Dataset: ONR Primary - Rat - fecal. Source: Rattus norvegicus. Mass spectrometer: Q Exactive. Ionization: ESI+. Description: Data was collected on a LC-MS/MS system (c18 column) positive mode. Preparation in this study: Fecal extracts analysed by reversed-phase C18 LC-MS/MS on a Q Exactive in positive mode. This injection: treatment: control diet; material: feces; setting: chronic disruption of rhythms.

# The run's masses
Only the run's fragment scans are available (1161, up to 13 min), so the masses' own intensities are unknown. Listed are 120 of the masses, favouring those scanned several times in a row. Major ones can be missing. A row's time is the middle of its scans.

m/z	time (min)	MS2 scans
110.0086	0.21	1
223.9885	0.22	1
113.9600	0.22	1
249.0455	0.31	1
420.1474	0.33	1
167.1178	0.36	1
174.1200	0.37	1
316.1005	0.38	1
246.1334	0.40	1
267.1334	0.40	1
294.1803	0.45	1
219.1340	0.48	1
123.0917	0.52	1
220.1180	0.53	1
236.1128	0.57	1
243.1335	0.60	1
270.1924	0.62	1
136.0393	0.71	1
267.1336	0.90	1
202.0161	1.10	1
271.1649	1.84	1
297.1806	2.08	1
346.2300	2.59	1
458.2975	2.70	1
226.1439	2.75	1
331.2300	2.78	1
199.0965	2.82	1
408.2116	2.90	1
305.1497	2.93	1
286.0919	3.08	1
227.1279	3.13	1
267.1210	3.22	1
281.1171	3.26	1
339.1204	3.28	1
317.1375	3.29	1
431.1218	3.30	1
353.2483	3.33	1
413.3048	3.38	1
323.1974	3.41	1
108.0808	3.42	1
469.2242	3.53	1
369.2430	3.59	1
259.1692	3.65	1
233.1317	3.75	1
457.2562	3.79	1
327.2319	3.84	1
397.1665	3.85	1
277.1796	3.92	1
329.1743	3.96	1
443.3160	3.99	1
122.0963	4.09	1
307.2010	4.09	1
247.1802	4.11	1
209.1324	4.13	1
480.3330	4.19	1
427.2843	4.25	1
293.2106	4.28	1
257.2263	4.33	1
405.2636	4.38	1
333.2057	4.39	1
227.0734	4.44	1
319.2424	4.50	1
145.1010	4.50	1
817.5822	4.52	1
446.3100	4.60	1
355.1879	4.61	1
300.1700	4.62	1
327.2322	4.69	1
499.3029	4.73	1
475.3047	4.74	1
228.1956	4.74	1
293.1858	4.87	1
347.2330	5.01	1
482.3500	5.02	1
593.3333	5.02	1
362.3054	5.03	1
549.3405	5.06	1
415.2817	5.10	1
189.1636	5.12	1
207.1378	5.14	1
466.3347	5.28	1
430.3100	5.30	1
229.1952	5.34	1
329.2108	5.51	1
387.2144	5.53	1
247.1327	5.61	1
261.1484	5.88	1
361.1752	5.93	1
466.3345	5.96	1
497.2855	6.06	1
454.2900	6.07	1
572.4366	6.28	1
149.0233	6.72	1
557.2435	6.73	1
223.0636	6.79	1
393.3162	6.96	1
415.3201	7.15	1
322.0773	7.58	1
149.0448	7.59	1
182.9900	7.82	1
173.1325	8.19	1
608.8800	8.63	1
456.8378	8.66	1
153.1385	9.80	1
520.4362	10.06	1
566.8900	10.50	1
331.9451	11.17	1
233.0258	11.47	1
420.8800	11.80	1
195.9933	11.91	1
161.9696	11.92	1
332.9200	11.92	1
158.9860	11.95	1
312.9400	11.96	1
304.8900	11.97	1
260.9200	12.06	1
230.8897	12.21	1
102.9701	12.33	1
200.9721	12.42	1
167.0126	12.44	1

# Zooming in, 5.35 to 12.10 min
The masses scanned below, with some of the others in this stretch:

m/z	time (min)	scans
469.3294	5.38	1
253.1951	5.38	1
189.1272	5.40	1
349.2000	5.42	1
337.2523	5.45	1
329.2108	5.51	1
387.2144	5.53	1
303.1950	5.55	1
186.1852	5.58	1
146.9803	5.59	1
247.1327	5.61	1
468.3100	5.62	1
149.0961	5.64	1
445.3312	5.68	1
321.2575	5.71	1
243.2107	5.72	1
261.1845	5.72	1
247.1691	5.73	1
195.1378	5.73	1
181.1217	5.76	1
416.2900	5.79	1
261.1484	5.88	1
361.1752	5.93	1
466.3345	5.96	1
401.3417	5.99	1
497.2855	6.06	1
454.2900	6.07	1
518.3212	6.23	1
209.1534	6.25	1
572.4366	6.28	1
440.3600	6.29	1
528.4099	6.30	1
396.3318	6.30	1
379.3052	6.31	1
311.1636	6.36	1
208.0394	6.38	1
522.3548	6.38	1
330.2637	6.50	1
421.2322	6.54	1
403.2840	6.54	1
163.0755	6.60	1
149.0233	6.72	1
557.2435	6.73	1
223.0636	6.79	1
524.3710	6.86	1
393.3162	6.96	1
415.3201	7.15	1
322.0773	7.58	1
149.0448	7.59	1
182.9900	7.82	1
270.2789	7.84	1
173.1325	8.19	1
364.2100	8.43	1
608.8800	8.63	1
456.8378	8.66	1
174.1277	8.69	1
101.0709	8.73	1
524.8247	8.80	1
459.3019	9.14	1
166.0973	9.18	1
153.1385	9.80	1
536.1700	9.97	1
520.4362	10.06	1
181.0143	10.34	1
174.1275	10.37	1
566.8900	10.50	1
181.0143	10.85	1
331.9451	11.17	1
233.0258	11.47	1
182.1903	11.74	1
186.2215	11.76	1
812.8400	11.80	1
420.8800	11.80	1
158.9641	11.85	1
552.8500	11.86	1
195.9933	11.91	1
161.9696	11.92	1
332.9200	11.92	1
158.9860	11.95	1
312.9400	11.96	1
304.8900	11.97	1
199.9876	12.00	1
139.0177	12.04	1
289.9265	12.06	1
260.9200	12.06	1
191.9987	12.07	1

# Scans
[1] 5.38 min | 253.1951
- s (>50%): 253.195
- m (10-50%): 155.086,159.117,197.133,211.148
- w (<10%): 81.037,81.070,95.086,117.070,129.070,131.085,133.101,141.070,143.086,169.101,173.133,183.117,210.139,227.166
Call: Ion formula C19H25+; adduct and structure open. Confidence 1.00.
Fragment ions: 81.070 C6H9+; 95.086 C7H11+; 117.070 C9H9+; 129.070 C10H9+; 131.085 C10H11+; 133.101 C10H13+; 141.070 C11H9+; 143.086 C11H11+; 155.086 C12H11+; 159.117 C12H15+; 169.101 C13H13+; 173.133 C13H17+; 183.117 C14H15+; 197.133 C15H17+; 211.148 C16H19+; 253.195 precursor

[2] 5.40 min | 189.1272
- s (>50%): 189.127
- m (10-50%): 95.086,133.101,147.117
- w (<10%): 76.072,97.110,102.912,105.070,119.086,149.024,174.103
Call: Ion formula C13H17O+; adduct and structure open. Confidence 1.00.
Fragment ions: 95.086 C7H11+; 105.070 C8H9+; 119.086 C9H11+; 133.101 C10H13+; 147.117 C11H15+; 174.103 C12H14O+•; 189.127 precursor

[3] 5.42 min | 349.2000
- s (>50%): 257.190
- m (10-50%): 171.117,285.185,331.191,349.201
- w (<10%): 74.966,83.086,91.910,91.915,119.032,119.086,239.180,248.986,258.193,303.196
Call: C20H29O5+; most likely C20H28O5 as [M+H]+. No structure assigned. Confidence 0.93.
Chance of each structure for C20H28O5 [M+H]+: Gibberellin A14, C=C1CC23CC1CCC2C1(C)CCC(O)C(C)(C(=O)O)C1C3C(=O)O 0.27; none of these 0.73
Fragment ions: 83.086 C6H11+; 119.086 C9H11+; 171.117 C13H15+; 239.180 C18H23+; 257.190 C18H25O+; 285.185 C19H25O2+; 303.196 C19H27O3+; 331.191 C20H27O4+; 349.201 precursor

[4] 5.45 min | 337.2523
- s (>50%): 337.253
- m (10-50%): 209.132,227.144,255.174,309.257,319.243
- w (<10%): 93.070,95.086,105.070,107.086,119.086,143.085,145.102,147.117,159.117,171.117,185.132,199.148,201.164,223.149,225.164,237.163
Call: Ion formula C24H33O+; adduct and structure open. Confidence 0.96.
Fragment ions: 93.070 C7H9+; 95.086 C7H11+; 105.070 C8H9+; 107.086 C8H11+; 119.086 C9H11+; 143.085 C11H11+; 145.102 C11H13+; 147.117 C11H15+; 159.117 C12H15+; 171.117 C13H15+; 185.132 C14H17+; 199.148 C15H19+; 201.164 C15H21+; 209.132 C16H17+; 223.149 C17H19+; 225.164 C17H21+; 227.144 C16H19O+; 237.163 C18H21+; 255.174 C18H23O+; 309.257 C23H33+; 319.243 C24H31+; 337.253 precursor

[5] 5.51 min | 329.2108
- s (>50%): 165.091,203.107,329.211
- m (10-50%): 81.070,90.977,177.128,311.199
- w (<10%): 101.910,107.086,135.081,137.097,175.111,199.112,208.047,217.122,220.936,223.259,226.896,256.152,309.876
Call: Ion formula C21H29O3+; adduct and structure open. Confidence 1.00.
Chance of each structure for C21H30O4 [M+H-H2O]+: 7'-carboxy-alpha-tocotrienol, CC(=CCCC1(C)CCc2c(C)c(O)c(C)c(C)c2O1)CCC(=O)O 0.24; CCOC(=O)C(C)=CCCC1(C)CCc2c(C)c(O)c(C)c(C)c2O1 0.07; none of these 0.69
Fragment ions: 81.070 C6H9+; 107.086 C8H11+; 135.081 C9H11O+; 137.097 C9H13O+; 165.091 C10H13O2+; 175.111 C12H15O+; 177.128 C12H17O+; 199.112 C14H15O+; 203.107 C13H15O2+; 217.122 C14H17O2+; 329.211 precursor

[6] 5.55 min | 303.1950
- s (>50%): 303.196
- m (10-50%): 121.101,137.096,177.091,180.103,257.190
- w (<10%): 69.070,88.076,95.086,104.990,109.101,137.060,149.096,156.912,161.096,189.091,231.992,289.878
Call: Ion formula C19H27O3+; adduct and structure open. Confidence 0.97.
Fragment ions: 69.070 C5H9+; 95.086 C7H11+; 109.101 C8H13+; 121.101 C9H13+; 137.060 C8H9O2+; 137.096 C9H13O+; 149.096 C10H13O+; 161.096 C11H13O+; 177.091 C11H13O2+; 189.091 C12H13O2+; 257.190 C18H25O+; 303.196 precursor

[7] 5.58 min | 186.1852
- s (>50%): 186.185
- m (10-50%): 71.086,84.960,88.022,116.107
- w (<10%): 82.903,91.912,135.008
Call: C11H24NO+; most likely C11H23NO as [M+H]+. No structure assigned. Confidence 0.99.
Chance of each structure for C11H23NO [M+H]+: CCC(C)CNC(=O)C(C)C(C)C (in silico) 0.12; N-[(2S)-2-methylbutyl]hexanamide, CCCCCC(=O)NCC(C)CC 0.08; 3-methyl-N-(2-methylbutyl)pentanamide, CCC(C)CNC(=O)CC(C)CC 0.08; N-pentylhexanamide, CCCCCNC(=O)CCCCC 0.07; none of these 0.65
Fragment ions: 71.086 C5H11+; 116.107 C6H14NO+; 186.185 precursor

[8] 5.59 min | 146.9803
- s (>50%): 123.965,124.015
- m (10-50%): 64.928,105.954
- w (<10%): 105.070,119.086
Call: Not annotated.

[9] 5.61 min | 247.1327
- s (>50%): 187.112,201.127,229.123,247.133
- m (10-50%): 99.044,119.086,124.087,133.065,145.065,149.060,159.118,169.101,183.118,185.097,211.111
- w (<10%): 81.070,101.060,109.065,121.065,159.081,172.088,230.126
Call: Ion formula C15H19O3+; adduct and structure open. Confidence 1.00.
Fragment ions: 81.070 C6H9+; 99.044 C5H7O2+; 101.060 C5H9O2+; 109.065 C7H9O+; 119.086 C9H11+; 121.065 C8H9O+; 133.065 C9H9O+; 145.065 C10H9O+; 149.060 C9H9O2+; 159.081 C11H11O+; 159.118 C12H15+; 169.101 C13H13+; 183.118 C14H15+; 185.097 C13H13O+; 187.112 C13H15O+; 201.127 C14H17O+; 211.111 C15H15O+; 229.123 C15H17O2+; 247.133 precursor

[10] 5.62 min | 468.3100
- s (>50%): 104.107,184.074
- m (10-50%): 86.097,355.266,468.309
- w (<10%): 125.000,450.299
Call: [M+H]+ of LPC 14:0, C22H46NO7P (rule-based lipid annotation).
Fragment ions: 86.097 C5H12N+; 104.107 C5H14NO+; 125.000 C2H6O4P+; 184.074 C5H15NO4P+; 450.299 C22H45NO6P+; 468.309 precursor

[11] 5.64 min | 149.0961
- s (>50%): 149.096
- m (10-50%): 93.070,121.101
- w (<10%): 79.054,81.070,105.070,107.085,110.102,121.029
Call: Ion formula C10H13O+; adduct and structure open. Confidence 1.00.
Chance of each structure for C10H12O [M+H]+: Mesitaldehyde, Cc1cc(C)c(C=O)c(C)c1 0.09; Cuminaldehyde, CC(C)c1ccc(C=O)cc1 0.03; 2,4,5-trimethylbenzaldehyde, Cc1cc(C)c(C=O)cc1C 0.03; none of these 0.85
Fragment ions: 79.054 C6H7+; 81.070 C6H9+; 93.070 C7H9+; 105.070 C8H9+; 107.085 C8H11+; 121.101 C9H13+; 149.096 precursor

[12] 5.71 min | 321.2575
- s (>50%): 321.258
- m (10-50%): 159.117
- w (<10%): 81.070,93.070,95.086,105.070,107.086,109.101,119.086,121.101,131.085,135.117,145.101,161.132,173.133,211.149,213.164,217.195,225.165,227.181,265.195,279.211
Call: Ion formula probably C24H33+. A better scan would help confirm this. Confidence 0.85.
Chance of each structure for C24H36O2 [M+H-2H2O]+: CC12CCC(O)CC1=CC(O)C1C2CCC2(C)C(C3=CCCC3)CCC12 0.26; CC#CC(C)(O)C1CCC2C3CC=C4CC(O)CCC4(C)C3CCC21C 0.05; CC12CCC(C3=CCCC3)CC1=CC(O)C1C2CCC2(C)C(O)CCC12 0.05; C=CCC1(O)CC2C3CC=C4CC(O)CCC4(C)C3CCC2(C)C1=CC 0.03; none of these 0.61
Fragment ions: 81.070 C6H9+; 93.070 C7H9+; 95.086 C7H11+; 105.070 C8H9+; 107.086 C8H11+; 109.101 C8H13+; 119.086 C9H11+; 121.101 C9H13+; 131.085 C10H11+; 135.117 C10H15+; 145.101 C11H13+; 159.117 C12H15+; 161.132 C12H17+; 173.133 C13H17+; 211.149 C16H19+; 213.164 C16H21+; 217.195 C16H25+; 225.165 C17H21+; 265.195 C20H25+; 279.211 C21H27+; 321.258 precursor

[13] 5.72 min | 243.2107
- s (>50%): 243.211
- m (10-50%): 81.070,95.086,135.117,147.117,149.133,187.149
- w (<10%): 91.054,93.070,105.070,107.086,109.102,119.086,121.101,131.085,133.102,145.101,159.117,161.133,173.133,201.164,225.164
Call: Ion formula C18H27+; adduct and structure open. Confidence 1.00.
Fragment ions: 81.070 C6H9+; 91.054 C7H7+; 93.070 C7H9+; 95.086 C7H11+; 105.070 C8H9+; 107.086 C8H11+; 109.102 C8H13+; 119.086 C9H11+; 121.101 C9H13+; 131.085 C10H11+; 133.102 C10H13+; 135.117 C10H15+; 145.101 C11H13+; 147.117 C11H15+; 149.133 C11H17+; 159.117 C12H15+; 161.133 C12H17+; 173.133 C13H17+; 187.149 C14H19+; 201.164 C15H21+; 243.211 precursor

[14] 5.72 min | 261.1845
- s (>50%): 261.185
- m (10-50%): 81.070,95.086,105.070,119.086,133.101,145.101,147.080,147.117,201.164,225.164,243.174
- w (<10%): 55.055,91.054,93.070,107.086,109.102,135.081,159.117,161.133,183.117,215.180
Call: Ion formula C17H25O2+; adduct and structure open. Confidence 1.00.
Fragment ions: 55.055 C4H7+; 81.070 C6H9+; 91.054 C7H7+; 93.070 C7H9+; 95.086 C7H11+; 105.070 C8H9+; 107.086 C8H11+; 109.102 C8H13+; 119.086 C9H11+; 133.101 C10H13+; 135.081 C9H11O+; 145.101 C11H13+; 147.080 C10H11O+; 147.117 C11H15+; 159.117 C12H15+; 161.133 C12H17+; 183.117 C14H15+; 201.164 C15H21+; 215.180 C16H23+; 225.164 C17H21+; 243.174 C17H23O+; 261.185 precursor

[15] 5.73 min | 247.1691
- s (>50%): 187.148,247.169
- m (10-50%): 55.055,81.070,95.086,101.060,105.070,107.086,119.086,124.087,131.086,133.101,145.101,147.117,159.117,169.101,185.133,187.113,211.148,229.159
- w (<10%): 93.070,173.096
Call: Ion formula C16H23O2+; adduct and structure open. Confidence 1.00.
Fragment ions: 55.055 C4H7+; 81.070 C6H9+; 93.070 C7H9+; 95.086 C7H11+; 101.060 C5H9O2+; 105.070 C8H9+; 107.086 C8H11+; 119.086 C9H11+; 131.086 C10H11+; 133.101 C10H13+; 145.101 C11H13+; 147.117 C11H15+; 159.117 C12H15+; 169.101 C13H13+; 173.096 C12H13O+; 185.133 C14H17+; 187.113 C13H15O+; 187.148 C14H19+; 211.148 C16H19+; 229.159 C16H21O+; 247.169 precursor

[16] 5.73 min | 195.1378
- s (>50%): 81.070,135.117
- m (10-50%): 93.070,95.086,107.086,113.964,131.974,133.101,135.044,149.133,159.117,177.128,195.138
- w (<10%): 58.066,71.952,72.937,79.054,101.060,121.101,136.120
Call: C12H19O2+; most likely C12H18O2 as [M+H]+. No structure assigned. Confidence 0.96.
Fragment ions: 79.054 C6H7+; 81.070 C6H9+; 93.070 C7H9+; 95.086 C7H11+; 101.060 C5H9O2+; 107.086 C8H11+; 121.101 C9H13+; 133.101 C10H13+; 135.117 C10H15+; 149.133 C11H17+; 159.117 C12H15+; 177.128 C12H17O+; 195.138 precursor

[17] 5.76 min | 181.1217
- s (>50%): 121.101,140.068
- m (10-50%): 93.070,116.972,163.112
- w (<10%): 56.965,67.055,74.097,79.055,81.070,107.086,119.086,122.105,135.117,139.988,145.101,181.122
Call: C11H17O2+; most likely C11H16O2 as [M+H]+. No structure assigned. Confidence 0.88.
Fragment ions: 67.055 C5H7+; 79.055 C6H7+; 81.070 C6H9+; 93.070 C7H9+; 107.086 C8H11+; 119.086 C9H11+; 121.101 C9H13+; 135.117 C10H15+; 145.101 C11H13+; 163.112 C11H15O+; 181.122 precursor

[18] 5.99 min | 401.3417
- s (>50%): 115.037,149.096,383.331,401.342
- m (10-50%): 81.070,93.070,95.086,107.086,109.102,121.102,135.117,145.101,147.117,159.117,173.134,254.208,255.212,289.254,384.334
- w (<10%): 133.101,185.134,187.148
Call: Ion formula probably C27H45O2+. Confidence 0.88. Class: Steroids and steroid derivatives.
Chance of each structure for C27H44O2 [M+H]+: 27alpha-Hydroxy-8-dehydrocholesterol, CC(CO)CCCC(C)C1CCC2C3=C(CCC21C)C1(C)CCC(O)CC1=CC3 0.14; cholesta-5,7-dien-3beta,25-diol, CC(CCCC(C)(C)O)C1CCC2C3=CC=C4CC(O)CCC4(C)C3CCC21C 0.07; cholesta-5,7-dien-3beta,24S-diol, CC(C)C(O)CCC(C)C1CCC2C3=CC=C4CC(O)CCC4(C)C3CCC21C 0.05; none of these 0.74
Fragment ions: 81.070 C6H9+; 93.070 C7H9+; 95.086 C7H11+; 107.086 C8H11+; 109.102 C8H13+; 121.102 C9H13+; 133.101 C10H13+; 135.117 C10H15+; 145.101 C11H13+; 147.117 C11H15+; 149.096 C10H13O+; 159.117 C12H15+; 185.134 C14H17+; 187.148 C14H19+; 255.212 C19H27+; 289.254 C20H33O+; 383.331 C27H43O+; 401.342 precursor

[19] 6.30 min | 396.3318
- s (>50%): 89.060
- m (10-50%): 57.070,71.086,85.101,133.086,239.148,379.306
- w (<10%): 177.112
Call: Tentatively 2-[2-[2-[2-(2-decoxyethoxy)ethoxy]ethoxy]ethoxy]ethanol, CCCCCCCCCCOCCOCCOCCOCCOCCO or a related isomer (C20H42O6, [M+NH4]+). Confidence 0.52. Class: Organooxygen compounds.
Fragment ions: 57.070 C4H9+; 71.086 C5H11+; 85.101 C6H13+; 89.060 C4H9O2+; 133.086 C6H13O3+; 177.112 C8H17O4+; 239.148 C10H23O6+; 379.306 C20H43O6+

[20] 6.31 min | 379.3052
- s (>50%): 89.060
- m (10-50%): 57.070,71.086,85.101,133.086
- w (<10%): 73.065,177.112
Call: Comes out with scan 19, and the two masses fit one molecule, C20H42O6, as [M+NH4]+ there and [M+H]+ here. That would make the ion C20H43O6+.
Fragment ions: 57.070 C4H9+; 71.086 C5H11+; 73.065 C4H9O+; 85.101 C6H13+; 89.060 C4H9O2+; 133.086 C6H13O3+; 177.112 C8H17O4+

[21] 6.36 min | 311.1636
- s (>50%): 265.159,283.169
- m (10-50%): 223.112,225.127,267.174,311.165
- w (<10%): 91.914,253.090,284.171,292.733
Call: Ion formula C20H23O3+; adduct and structure open. Confidence 0.97.
Fragment ions: 223.112 C16H15O+; 225.127 C16H17O+; 265.159 C19H21O+; 267.174 C19H23O+; 283.169 C19H23O2+; 311.165 precursor

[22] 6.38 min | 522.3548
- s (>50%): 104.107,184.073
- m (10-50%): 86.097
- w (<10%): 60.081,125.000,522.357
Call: Lipid: LPC 18:1 (C26H52NO7P, [M+H]+).
Fragment ions: 60.081 C3H10N+; 86.097 C5H12N+; 104.107 C5H14NO+; 125.000 C2H6O4P+; 184.073 C5H15NO4P+; 522.357 precursor

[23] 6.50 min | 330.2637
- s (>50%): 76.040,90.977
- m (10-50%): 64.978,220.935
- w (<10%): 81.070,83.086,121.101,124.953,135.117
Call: C18H36NO4+; most likely C18H35NO4 as [M+H]+. No structure assigned. Confidence 0.97.
Fragment ions: 76.040 C2H6NO2+; 81.070 C6H9+; 83.086 C6H11+; 121.101 C9H13+; 135.117 C10H15+

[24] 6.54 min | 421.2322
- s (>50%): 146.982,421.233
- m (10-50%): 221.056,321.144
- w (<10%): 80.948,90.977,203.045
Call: C18H39NaO7P+; most likely C18H39O7P as [M+Na]+. No structure assigned. Confidence 0.99. Class: Organic phosphoric acids and derivatives.
Chance of each structure for C18H39O7P [M+Na]+: Tri(butoxyethyl)phosphate, CCCCOCCOP(=O)(OCCOCCCC)OCCOCCCC 0.17; none of these 0.83
Fragment ions: 146.982 C2H5NaO4P+; 203.045 C6H13NaO4P+; 221.056 C6H15NaO5P+; 321.144 C12H27NaO6P+; 421.233 precursor

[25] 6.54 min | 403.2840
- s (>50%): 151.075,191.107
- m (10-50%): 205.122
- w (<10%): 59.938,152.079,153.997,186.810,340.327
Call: Ion formula C25H39O4+; adduct and structure open. Confidence 1.00.
Fragment ions: 151.075 C9H11O2+; 191.107 C12H15O2+; 205.122 C13H17O2+

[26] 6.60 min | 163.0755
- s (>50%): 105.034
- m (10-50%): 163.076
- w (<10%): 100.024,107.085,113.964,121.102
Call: Ion formula C10H11O2+; adduct and structure open. Confidence 0.94.
Chance of each structure: 3-hydroxypropyl benzoate, O=C(OCCCO)c1ccccc1 as [M+H-H2O]+ 0.04; Benzoylacetone, CC(=O)CC(=O)c1ccccc1 as [M+H]+ 0.04; Allyl benzoate, C=CCOC(=O)c1ccccc1 as [M+H]+ 0.04; none of these 0.88
Fragment ions: 105.034 C7H5O+; 107.085 C8H11+; 163.076 precursor

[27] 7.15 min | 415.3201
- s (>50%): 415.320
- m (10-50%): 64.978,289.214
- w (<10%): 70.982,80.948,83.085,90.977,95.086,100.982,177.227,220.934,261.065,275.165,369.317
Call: Ion formula C27H43O3+; adduct and structure open. A better scan would help confirm this.

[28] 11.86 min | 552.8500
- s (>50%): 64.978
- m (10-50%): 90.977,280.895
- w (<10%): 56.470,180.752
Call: Likely inorganic or metal-containing ion. Confidence 0.80.

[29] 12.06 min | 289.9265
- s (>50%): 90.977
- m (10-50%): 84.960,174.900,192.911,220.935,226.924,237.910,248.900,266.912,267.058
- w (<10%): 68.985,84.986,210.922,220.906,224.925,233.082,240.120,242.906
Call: Likely inorganic or metal-containing ion. Confidence 0.80.

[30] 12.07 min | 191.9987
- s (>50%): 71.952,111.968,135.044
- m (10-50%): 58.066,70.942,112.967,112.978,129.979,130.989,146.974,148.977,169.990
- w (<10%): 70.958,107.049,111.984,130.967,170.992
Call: Likely inorganic or metal-containing ion. Confidence 0.80.

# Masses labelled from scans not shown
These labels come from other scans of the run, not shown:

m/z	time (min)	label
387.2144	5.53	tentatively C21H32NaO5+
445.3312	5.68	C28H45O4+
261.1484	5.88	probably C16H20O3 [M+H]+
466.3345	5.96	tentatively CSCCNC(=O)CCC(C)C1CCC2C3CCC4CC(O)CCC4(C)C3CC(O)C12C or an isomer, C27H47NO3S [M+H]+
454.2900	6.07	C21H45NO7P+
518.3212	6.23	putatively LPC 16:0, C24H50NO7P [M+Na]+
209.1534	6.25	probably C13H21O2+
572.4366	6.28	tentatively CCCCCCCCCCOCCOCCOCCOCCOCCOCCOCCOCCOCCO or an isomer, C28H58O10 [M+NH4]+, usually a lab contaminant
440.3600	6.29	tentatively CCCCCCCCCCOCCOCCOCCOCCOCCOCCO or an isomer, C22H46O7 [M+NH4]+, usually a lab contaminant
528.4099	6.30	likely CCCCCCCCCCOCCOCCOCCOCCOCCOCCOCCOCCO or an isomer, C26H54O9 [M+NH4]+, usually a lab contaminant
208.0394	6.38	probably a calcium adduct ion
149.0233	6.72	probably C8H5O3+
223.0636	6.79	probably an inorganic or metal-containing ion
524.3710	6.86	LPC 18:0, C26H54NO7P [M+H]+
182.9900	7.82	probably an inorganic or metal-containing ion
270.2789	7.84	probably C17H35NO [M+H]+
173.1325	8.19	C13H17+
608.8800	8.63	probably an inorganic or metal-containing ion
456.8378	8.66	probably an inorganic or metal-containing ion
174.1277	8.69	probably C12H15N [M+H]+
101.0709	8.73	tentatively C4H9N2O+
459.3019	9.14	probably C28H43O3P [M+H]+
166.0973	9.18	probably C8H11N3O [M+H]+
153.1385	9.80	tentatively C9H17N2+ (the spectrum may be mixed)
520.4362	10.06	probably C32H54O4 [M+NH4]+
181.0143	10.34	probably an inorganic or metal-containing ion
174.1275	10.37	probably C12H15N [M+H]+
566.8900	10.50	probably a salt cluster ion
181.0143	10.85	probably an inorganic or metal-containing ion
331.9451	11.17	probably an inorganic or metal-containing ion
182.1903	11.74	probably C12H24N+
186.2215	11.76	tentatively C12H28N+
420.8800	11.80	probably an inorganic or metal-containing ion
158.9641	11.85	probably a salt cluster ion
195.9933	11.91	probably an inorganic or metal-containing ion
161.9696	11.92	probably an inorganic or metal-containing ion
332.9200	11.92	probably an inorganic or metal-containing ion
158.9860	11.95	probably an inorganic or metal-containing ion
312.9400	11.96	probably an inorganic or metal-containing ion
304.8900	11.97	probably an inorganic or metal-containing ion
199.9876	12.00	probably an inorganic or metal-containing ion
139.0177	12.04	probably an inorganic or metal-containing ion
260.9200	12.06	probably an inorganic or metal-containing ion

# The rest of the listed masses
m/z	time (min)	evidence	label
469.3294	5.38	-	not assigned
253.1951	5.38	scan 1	C19H25+
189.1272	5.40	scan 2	C13H17O+
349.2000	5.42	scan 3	probably C20H28O5 [M+H]+
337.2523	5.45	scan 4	C24H33O+
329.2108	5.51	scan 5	C21H29O3+
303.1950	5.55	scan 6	C19H27O3+
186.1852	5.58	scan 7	probably C11H23NO [M+H]+
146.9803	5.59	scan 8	not assigned
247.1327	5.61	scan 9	C15H19O3+
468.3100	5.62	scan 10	LPC 14:0, C22H46NO7P [M+H]+
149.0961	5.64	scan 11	C10H13O+
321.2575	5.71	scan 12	tentatively C24H33+
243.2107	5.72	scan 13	C18H27+
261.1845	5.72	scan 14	C17H25O2+
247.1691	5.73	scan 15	C16H23O2+
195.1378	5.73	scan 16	probably C12H18O2 [M+H]+
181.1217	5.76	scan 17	probably C11H16O2 [M+H]+
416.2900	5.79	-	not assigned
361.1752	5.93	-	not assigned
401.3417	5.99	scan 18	tentatively C27H45O2+
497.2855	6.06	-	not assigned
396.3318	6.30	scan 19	tentatively 2-[2-[2-[2-(2-decoxyethoxy)ethoxy]ethoxy]ethoxy]ethanol or an isomer, C20H42O6 [M+NH4]+, usually a lab contaminant
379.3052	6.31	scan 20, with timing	probably [M+H]+ of the molecule that gives 396.3318 (C20H42O6), usually a lab contaminant
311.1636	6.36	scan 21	C20H23O3+
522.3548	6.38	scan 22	LPC 18:1, C26H52NO7P [M+H]+
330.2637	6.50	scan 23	probably C18H35NO4 [M+H]+
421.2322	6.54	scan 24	probably C18H39O7P [M+Na]+
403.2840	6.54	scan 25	C25H39O4+
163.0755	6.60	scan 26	C10H11O2+
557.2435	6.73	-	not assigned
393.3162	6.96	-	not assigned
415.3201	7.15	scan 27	probably C27H43O3+
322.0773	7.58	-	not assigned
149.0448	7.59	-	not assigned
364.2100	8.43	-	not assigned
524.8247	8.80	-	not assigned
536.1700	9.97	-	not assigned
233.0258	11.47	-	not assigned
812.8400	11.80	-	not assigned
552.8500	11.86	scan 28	probably an inorganic or metal-containing ion
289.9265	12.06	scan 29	probably an inorganic or metal-containing ion
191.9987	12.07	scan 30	probably an inorganic or metal-containing ion

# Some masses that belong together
- At 6.30 min, 2 masses probably come from one molecule, tentatively 2-[2-[2-[2-(2-decoxyethoxy)ethoxy]ethoxy]ethoxy]ethanol or an isomer (C20H42O6), usually a lab contaminant: 396.3318 [M+NH4]+ and 379.3052 [M+H]+.